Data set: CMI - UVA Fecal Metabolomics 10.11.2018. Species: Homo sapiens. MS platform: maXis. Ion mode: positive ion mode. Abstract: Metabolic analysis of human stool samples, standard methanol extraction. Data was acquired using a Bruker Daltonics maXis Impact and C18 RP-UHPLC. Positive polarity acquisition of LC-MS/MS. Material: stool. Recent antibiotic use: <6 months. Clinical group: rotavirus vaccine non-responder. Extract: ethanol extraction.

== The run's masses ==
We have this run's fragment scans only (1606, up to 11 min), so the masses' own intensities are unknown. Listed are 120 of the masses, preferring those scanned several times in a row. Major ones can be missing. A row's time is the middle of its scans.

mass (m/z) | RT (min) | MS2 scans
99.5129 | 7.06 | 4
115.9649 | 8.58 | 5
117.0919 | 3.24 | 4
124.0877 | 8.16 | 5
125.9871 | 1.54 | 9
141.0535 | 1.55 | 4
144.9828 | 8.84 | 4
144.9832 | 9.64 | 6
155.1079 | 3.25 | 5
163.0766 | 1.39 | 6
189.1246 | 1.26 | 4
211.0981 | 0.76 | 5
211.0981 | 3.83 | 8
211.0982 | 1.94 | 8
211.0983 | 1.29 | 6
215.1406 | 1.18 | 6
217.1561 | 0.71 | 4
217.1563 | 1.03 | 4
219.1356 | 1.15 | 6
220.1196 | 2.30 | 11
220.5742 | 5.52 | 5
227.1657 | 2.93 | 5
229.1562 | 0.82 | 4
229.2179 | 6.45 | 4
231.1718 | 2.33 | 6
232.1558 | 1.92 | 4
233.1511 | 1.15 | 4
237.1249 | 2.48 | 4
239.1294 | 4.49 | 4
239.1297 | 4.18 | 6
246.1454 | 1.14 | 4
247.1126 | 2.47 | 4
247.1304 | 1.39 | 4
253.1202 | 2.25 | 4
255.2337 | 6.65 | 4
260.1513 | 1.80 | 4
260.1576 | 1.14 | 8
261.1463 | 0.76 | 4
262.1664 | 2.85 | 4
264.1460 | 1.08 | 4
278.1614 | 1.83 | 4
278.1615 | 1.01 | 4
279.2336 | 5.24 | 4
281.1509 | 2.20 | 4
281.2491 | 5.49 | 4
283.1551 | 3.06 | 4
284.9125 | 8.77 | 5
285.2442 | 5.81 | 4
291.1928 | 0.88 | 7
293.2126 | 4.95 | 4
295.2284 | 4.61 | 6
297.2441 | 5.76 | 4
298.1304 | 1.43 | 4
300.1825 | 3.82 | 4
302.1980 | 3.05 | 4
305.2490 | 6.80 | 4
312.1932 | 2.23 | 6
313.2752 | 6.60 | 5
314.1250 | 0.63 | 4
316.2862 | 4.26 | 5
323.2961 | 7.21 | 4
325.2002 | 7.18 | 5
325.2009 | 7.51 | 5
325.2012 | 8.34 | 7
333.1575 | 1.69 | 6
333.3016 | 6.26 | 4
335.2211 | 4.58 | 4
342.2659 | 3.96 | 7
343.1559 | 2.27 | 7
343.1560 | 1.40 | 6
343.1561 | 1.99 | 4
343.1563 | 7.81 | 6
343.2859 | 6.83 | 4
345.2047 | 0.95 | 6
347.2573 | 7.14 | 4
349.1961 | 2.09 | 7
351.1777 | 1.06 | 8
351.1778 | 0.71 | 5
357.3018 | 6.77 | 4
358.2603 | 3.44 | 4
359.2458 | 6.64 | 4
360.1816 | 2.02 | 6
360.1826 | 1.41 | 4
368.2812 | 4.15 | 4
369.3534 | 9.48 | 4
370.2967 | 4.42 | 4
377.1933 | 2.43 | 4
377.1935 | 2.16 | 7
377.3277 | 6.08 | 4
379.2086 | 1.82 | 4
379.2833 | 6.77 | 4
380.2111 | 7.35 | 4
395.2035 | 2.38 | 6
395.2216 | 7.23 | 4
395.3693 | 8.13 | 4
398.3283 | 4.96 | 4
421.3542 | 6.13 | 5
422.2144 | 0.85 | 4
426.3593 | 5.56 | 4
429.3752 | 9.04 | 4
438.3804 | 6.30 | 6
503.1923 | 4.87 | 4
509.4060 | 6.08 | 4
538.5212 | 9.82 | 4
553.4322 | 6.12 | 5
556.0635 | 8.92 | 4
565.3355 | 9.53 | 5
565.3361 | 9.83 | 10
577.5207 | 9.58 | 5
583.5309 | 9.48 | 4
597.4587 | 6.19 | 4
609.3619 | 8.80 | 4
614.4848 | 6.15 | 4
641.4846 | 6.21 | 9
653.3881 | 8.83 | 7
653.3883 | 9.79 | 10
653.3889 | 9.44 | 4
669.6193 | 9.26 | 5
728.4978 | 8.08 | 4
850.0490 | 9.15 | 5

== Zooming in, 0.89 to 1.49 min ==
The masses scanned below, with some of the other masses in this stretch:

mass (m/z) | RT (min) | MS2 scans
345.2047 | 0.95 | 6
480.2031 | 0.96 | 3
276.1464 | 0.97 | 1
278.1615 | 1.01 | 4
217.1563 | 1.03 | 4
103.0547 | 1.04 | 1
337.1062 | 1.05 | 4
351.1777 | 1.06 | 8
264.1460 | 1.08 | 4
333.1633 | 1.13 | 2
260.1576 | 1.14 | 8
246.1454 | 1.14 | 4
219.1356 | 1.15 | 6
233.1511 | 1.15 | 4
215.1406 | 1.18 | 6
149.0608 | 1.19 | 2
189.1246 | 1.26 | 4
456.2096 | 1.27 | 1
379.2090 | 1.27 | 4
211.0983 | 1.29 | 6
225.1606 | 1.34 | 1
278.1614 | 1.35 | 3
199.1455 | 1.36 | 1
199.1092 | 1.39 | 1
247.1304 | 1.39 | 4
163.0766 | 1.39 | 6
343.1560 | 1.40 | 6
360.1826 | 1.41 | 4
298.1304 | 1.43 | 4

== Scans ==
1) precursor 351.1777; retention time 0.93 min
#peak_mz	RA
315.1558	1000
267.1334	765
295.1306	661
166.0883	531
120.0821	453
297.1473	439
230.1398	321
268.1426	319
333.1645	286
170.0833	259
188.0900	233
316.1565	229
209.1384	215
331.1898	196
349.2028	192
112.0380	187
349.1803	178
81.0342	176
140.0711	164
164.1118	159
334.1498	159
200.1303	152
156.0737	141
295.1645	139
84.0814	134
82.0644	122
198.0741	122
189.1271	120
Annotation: Peaks explained: 315.1558 C14H23N2O6+, 297.1473 C14H21N2O5+, 166.0883 C9H12NO2+, 120.0821 C8H10N+. Ion formula C14H27N2O8+; adduct and structure open. (p = 0.91)

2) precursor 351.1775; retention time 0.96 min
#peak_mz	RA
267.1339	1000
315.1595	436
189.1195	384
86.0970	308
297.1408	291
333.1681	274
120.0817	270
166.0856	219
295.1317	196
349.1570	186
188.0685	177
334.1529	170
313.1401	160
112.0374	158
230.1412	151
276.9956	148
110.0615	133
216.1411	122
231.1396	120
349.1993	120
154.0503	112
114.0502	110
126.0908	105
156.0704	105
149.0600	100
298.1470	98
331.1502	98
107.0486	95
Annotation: Mass differences fit NH3 to 334.1529, H2O to 333.1681. Tentative composition C14H27N2O8+. A better scan would help confirm this. (p = 0.78)

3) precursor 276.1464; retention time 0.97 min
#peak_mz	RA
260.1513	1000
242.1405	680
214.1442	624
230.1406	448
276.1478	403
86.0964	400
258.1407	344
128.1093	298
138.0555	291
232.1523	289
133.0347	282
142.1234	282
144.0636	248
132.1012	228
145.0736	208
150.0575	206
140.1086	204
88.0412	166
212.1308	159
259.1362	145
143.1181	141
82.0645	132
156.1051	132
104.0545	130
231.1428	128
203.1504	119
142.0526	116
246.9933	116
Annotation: Mass differences fit CH2O2 to 230.1406, CH2O2 + H2O to 212.1308. Tentative composition C12H22NO6+. A better scan would help confirm this.

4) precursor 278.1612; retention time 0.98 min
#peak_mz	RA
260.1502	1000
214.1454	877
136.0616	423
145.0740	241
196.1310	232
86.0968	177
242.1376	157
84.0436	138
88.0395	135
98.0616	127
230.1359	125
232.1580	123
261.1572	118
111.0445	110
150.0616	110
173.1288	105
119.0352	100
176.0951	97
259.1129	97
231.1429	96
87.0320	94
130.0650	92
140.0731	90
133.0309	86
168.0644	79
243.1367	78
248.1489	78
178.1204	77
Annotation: Mass differences fit H2O to 260.1502, CH2O2 + H2O to 214.1454. Peaks explained: 260.1502 C12H22NO5+, 214.1454 C11H20NO3+, 136.0616 C4H10NO4+. C12H24NO6+; most likely C12H23NO6 as [M+H]+. No structure assigned. (p = 0.76) Class: Carboxylic acids and derivatives.

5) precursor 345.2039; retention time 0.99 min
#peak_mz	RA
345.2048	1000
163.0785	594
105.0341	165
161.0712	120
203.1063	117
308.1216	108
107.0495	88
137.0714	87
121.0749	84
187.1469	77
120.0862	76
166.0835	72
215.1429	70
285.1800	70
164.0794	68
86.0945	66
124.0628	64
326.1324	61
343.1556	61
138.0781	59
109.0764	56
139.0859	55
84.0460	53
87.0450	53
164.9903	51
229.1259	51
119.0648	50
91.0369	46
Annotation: By mass alone: 109.0764 C6H9N2+, 87.0450 C4H7O2+. No confident formula. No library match.

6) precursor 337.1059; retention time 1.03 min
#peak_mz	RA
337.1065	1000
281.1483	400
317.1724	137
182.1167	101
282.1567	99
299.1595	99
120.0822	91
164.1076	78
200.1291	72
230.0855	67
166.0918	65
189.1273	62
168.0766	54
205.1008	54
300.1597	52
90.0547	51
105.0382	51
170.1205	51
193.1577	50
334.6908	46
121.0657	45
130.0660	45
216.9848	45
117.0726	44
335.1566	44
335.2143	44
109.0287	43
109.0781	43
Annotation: By mass alone: 130.0660 C9H8N+, 120.0822 C8H10N+, 90.0547 C3H8NO2+. Commonly read as 120.0822 (phenylalanine immonium), though other structures fit. No confident formula. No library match.

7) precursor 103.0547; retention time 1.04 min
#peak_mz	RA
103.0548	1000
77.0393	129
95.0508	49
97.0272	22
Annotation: Tentative composition C8H7+. May be an in-source fragment. (p = 0.89)

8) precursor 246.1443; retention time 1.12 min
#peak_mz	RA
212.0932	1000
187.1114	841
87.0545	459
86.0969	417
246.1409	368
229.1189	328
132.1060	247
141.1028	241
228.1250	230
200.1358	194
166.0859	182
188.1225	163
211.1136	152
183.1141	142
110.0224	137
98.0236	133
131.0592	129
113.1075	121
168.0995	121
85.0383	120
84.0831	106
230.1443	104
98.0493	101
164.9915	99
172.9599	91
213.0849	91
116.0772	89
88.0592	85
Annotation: Mass differences fit NH3 to 229.1189. Ion formula C10H20N3O4+; adduct and structure open. A better scan would help confirm this.

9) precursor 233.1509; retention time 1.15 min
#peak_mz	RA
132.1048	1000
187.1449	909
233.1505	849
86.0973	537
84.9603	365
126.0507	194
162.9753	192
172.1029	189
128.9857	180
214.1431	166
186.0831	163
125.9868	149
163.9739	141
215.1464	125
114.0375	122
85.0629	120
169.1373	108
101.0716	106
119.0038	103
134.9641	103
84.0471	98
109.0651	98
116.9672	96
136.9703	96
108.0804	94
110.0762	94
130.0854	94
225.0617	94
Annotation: Mass differences fit CH2O2 to 187.1449. Fragment formulas: 187.1449 C9H19N2O2+, 86.0973 C5H12N+. Ion formula C10H21N2O4+; adduct and structure open. Some main peaks are unassigned, so the spectrum may be mixed.

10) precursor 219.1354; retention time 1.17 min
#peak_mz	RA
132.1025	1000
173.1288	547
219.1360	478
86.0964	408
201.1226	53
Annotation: Fragments: 173.1288 C8H17N2O2+, 132.1025 C6H14NO2+. Tentatively Serylleucine, CC(C)CC(NC(=O)C(N)CO)C(=O)O or a related isomer (C9H18N2O4, [M+H]+). (p = 0.69) Class: Carboxylic acids and derivatives.

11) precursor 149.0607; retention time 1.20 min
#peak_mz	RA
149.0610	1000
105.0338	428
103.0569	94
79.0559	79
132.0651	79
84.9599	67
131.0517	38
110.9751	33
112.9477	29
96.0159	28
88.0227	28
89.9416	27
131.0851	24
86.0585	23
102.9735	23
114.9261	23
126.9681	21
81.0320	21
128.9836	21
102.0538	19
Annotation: C9H9O2+; most likely C9H8O2 as [M+H]+. No structure assigned. (p = 0.89).
Candidates for C9H8O2 [M+H]+, with the chance of each:
Vinyl benzoate, C=COC(=O)c1ccccc1, p=6%
6,8a-dihydrochromen-4-one, O=C1C=COC2C=CCC=C12, p=5%
none of these, p=89%

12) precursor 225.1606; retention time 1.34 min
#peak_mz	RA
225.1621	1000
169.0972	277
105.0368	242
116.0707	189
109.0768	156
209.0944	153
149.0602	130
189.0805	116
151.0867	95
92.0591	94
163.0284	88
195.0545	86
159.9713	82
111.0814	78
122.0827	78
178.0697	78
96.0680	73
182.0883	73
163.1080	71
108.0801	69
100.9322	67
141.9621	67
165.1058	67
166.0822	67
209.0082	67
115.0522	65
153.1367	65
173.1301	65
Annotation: Mass differences fit C4H8 to 169.0972. Tentative composition C12H21N2O2+. Another ion of the same compound would help confirm this.

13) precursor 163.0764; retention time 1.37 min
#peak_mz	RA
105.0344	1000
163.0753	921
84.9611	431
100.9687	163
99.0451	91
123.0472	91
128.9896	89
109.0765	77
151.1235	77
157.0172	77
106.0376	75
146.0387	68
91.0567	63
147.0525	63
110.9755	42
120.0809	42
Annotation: Peaks explained: 105.0344 C7H5O+, 99.0451 C5H7O2+. Ion formula C10H11O2+; adduct and structure open. May be an in-source fragment. (p = 0.99)

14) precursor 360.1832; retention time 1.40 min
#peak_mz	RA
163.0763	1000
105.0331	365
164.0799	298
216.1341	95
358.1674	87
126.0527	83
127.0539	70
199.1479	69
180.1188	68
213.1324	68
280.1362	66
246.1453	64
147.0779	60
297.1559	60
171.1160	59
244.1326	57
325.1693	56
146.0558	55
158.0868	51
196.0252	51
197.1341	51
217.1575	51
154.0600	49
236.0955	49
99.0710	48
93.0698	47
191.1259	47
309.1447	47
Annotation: Peaks explained: 163.0763 C10H11O2+, 105.0331 C7H5O+. Ion formula C20H26NO5+; adduct and structure open. (p = 0.92)

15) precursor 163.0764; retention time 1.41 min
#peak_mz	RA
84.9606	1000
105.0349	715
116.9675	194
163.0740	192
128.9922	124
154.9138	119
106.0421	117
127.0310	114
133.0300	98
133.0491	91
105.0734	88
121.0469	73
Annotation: Fragment formulas: 133.0300 C8H5O2+, 105.0349 C7H5O+. Ion formula C10H11O2+; adduct and structure open. May be an in-source fragment. Some main peaks are unassigned, so the spectrum may be mixed.

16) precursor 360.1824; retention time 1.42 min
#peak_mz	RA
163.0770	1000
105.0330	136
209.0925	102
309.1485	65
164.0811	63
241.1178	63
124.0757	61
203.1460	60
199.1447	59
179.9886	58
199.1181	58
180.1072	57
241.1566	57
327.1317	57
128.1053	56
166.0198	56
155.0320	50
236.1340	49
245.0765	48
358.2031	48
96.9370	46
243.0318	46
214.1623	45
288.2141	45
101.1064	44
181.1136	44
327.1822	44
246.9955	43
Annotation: Assigned ions: 163.0770 C10H11O2+, 124.0757 C7H10NO+. Ion formula C20H26NO5+; adduct and structure open. (p = 0.98) Class: Benzene and substituted derivatives.

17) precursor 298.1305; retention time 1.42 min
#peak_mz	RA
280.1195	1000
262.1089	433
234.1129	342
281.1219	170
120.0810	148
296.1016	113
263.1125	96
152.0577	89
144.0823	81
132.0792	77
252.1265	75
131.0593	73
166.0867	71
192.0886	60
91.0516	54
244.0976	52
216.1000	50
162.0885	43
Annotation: Fragments: 280.1195 C14H18NO5+, 262.1089 C14H16NO4+, 234.1129 C13H16NO3+, 120.0810 C8H10N+. C14H20NO6+; most likely C14H19NO6 as [M+H]+. No structure assigned. (p = 0.96). Class: Carboxylic acids and derivatives.
Candidates for C14H19NO6 [M+H]+, with the chance of each:
O=C(O)C(Cc1ccccc1)NCC1(O)OCC(O)C1O, p=22%
O=C(O)C(Cc1ccccc1)NCC(=O)C(O)C(O)CO, p=10%
none of these, p=68%

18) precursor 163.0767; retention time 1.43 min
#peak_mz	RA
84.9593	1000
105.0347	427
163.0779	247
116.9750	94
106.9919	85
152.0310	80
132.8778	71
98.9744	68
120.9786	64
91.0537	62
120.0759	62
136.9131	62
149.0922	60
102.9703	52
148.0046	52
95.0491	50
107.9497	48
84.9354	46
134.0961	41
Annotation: Assigned product ions: 105.0347 C7H5O+, 95.0491 C6H7O+. Ion formula C10H11O2+; adduct and structure open. May be an in-source fragment. Some main peaks are unassigned, so the spectrum may be mixed.

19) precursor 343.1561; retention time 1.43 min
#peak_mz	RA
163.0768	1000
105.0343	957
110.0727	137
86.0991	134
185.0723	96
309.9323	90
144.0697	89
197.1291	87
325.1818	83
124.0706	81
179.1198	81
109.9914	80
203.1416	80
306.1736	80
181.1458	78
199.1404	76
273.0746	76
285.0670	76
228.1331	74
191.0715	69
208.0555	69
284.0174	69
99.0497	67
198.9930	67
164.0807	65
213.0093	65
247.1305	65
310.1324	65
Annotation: Assigned product ions: 191.0715 C11H11O3+, 163.0768 C10H11O2+, 105.0343 C7H5O+. [M+H]+ of C20H22O5; probably Di(propylene glycol) dibenzoate, CC(COCC(C)OC(=O)c1ccccc1)OC(=O)c1ccccc1 or a near isomer. (p = 0.75). Class: Benzene and substituted derivatives.
Candidates for C20H22O5 [M+H]+, with the chance of each:
Di(propylene glycol) dibenzoate, CC(COCC(C)OC(=O)c1ccccc1)OC(=O)c1ccccc1, p=42%
2-(2-benzoyloxypropoxy)propyl benzoate, CC(COC(=O)c1ccccc1)OCC(C)OC(=O)c1ccccc1, p=23%
3-(3-benzoyloxypropoxy)propyl benzoate, O=C(OCCCOCCCOC(=O)c1ccccc1)c1ccccc1, p=11%
none of these, p=24%

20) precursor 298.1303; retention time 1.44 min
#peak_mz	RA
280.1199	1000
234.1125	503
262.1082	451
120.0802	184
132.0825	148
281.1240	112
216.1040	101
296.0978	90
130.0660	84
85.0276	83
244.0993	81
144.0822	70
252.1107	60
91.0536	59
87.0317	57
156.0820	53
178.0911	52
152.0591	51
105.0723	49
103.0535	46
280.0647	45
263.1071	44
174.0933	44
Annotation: Fragment formulas: 280.1199 C14H18NO5+, 262.1082 C14H16NO4+, 234.1125 C13H16NO3+. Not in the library, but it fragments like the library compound (O=CC(NC(Cc1ccccc1)C(=O)O)C(O)C(O)C(O)CO) offset by -30.0106 = -CH2O. So [M+H]+ of C14H19NO6. The scaffold is a hypothesis.

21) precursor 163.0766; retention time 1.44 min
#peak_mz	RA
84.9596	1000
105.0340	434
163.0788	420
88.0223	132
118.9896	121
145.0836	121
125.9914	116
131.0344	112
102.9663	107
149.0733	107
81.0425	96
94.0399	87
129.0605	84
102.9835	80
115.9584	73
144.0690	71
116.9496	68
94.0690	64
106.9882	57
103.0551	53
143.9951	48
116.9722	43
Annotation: Ion formula C10H11O2+; adduct and structure open. A better scan would help confirm this. Some main peaks are unassigned, so the spectrum may be mixed.

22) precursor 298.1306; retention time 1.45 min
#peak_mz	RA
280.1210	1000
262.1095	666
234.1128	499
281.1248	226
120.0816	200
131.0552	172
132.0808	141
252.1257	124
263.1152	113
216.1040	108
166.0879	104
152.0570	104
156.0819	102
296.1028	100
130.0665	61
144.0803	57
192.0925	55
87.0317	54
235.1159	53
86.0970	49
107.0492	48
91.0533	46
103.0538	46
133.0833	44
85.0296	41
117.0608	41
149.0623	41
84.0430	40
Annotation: C14H20NO6+; most likely C14H19NO6 as [M+H]+. No structure assigned. (p = 0.97). Class: Carboxylic acids and derivatives.
Candidates for C14H19NO6 [M+H]+, with the chance of each:
O=C(O)C(Cc1ccccc1)NCC1(O)OCC(O)C1O, p=22%
O=C(O)C(Cc1ccccc1)NCC(=O)C(O)C(O)CO, p=10%
none of these, p=68%

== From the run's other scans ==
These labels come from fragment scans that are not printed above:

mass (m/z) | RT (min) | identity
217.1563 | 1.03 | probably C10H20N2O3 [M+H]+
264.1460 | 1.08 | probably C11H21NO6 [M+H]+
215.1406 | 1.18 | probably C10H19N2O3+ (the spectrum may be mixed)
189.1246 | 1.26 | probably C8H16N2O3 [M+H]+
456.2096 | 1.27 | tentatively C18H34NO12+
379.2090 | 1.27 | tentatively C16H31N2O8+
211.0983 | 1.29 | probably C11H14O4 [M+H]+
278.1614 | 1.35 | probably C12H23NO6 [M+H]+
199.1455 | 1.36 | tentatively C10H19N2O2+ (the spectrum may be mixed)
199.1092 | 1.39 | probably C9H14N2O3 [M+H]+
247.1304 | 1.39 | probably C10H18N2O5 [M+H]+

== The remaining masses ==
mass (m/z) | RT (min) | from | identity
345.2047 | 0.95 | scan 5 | unassigned
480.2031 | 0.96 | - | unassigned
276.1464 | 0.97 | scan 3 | tentatively C12H22NO6+
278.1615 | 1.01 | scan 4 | probably C12H23NO6 [M+H]+
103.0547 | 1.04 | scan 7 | tentatively C8H7+
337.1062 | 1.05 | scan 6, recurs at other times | unassigned (perhaps background, or a peak's tail)
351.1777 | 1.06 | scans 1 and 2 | C14H27N2O8+
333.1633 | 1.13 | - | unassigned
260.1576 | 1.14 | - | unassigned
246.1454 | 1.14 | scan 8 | probably C10H20N3O4+
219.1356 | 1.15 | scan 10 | tentatively Serylleucine or an isomer, C9H18N2O4 [M+H]+
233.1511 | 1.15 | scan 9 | probably C10H21N2O4+ (the spectrum may be mixed)
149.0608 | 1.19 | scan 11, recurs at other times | probably C9H8O2 [M+H]+ (perhaps background, or a peak's tail)
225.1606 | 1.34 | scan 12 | tentatively C12H21N2O2+
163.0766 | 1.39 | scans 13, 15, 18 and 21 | C10H11O2+
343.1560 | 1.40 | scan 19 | likely Di(propylene glycol) dibenzoate or an isomer, C20H22O5 [M+H]+, usually a lab contaminant
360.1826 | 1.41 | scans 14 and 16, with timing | probably [M+NH4]+ of the molecule that gives 343.1560 (likely Di(propylene glycol) dibenzoate or an isomer), usually a lab contaminant
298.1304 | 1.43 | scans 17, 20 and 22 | probably C14H19NO6 [M+H]+

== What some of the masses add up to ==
- At 1.40 min, 2 masses probably come from one molecule, likely Di(propylene glycol) dibenzoate or an isomer (C20H22O5), usually a lab contaminant: 343.1560 [M+H]+ and 360.1826 [M+NH4]+.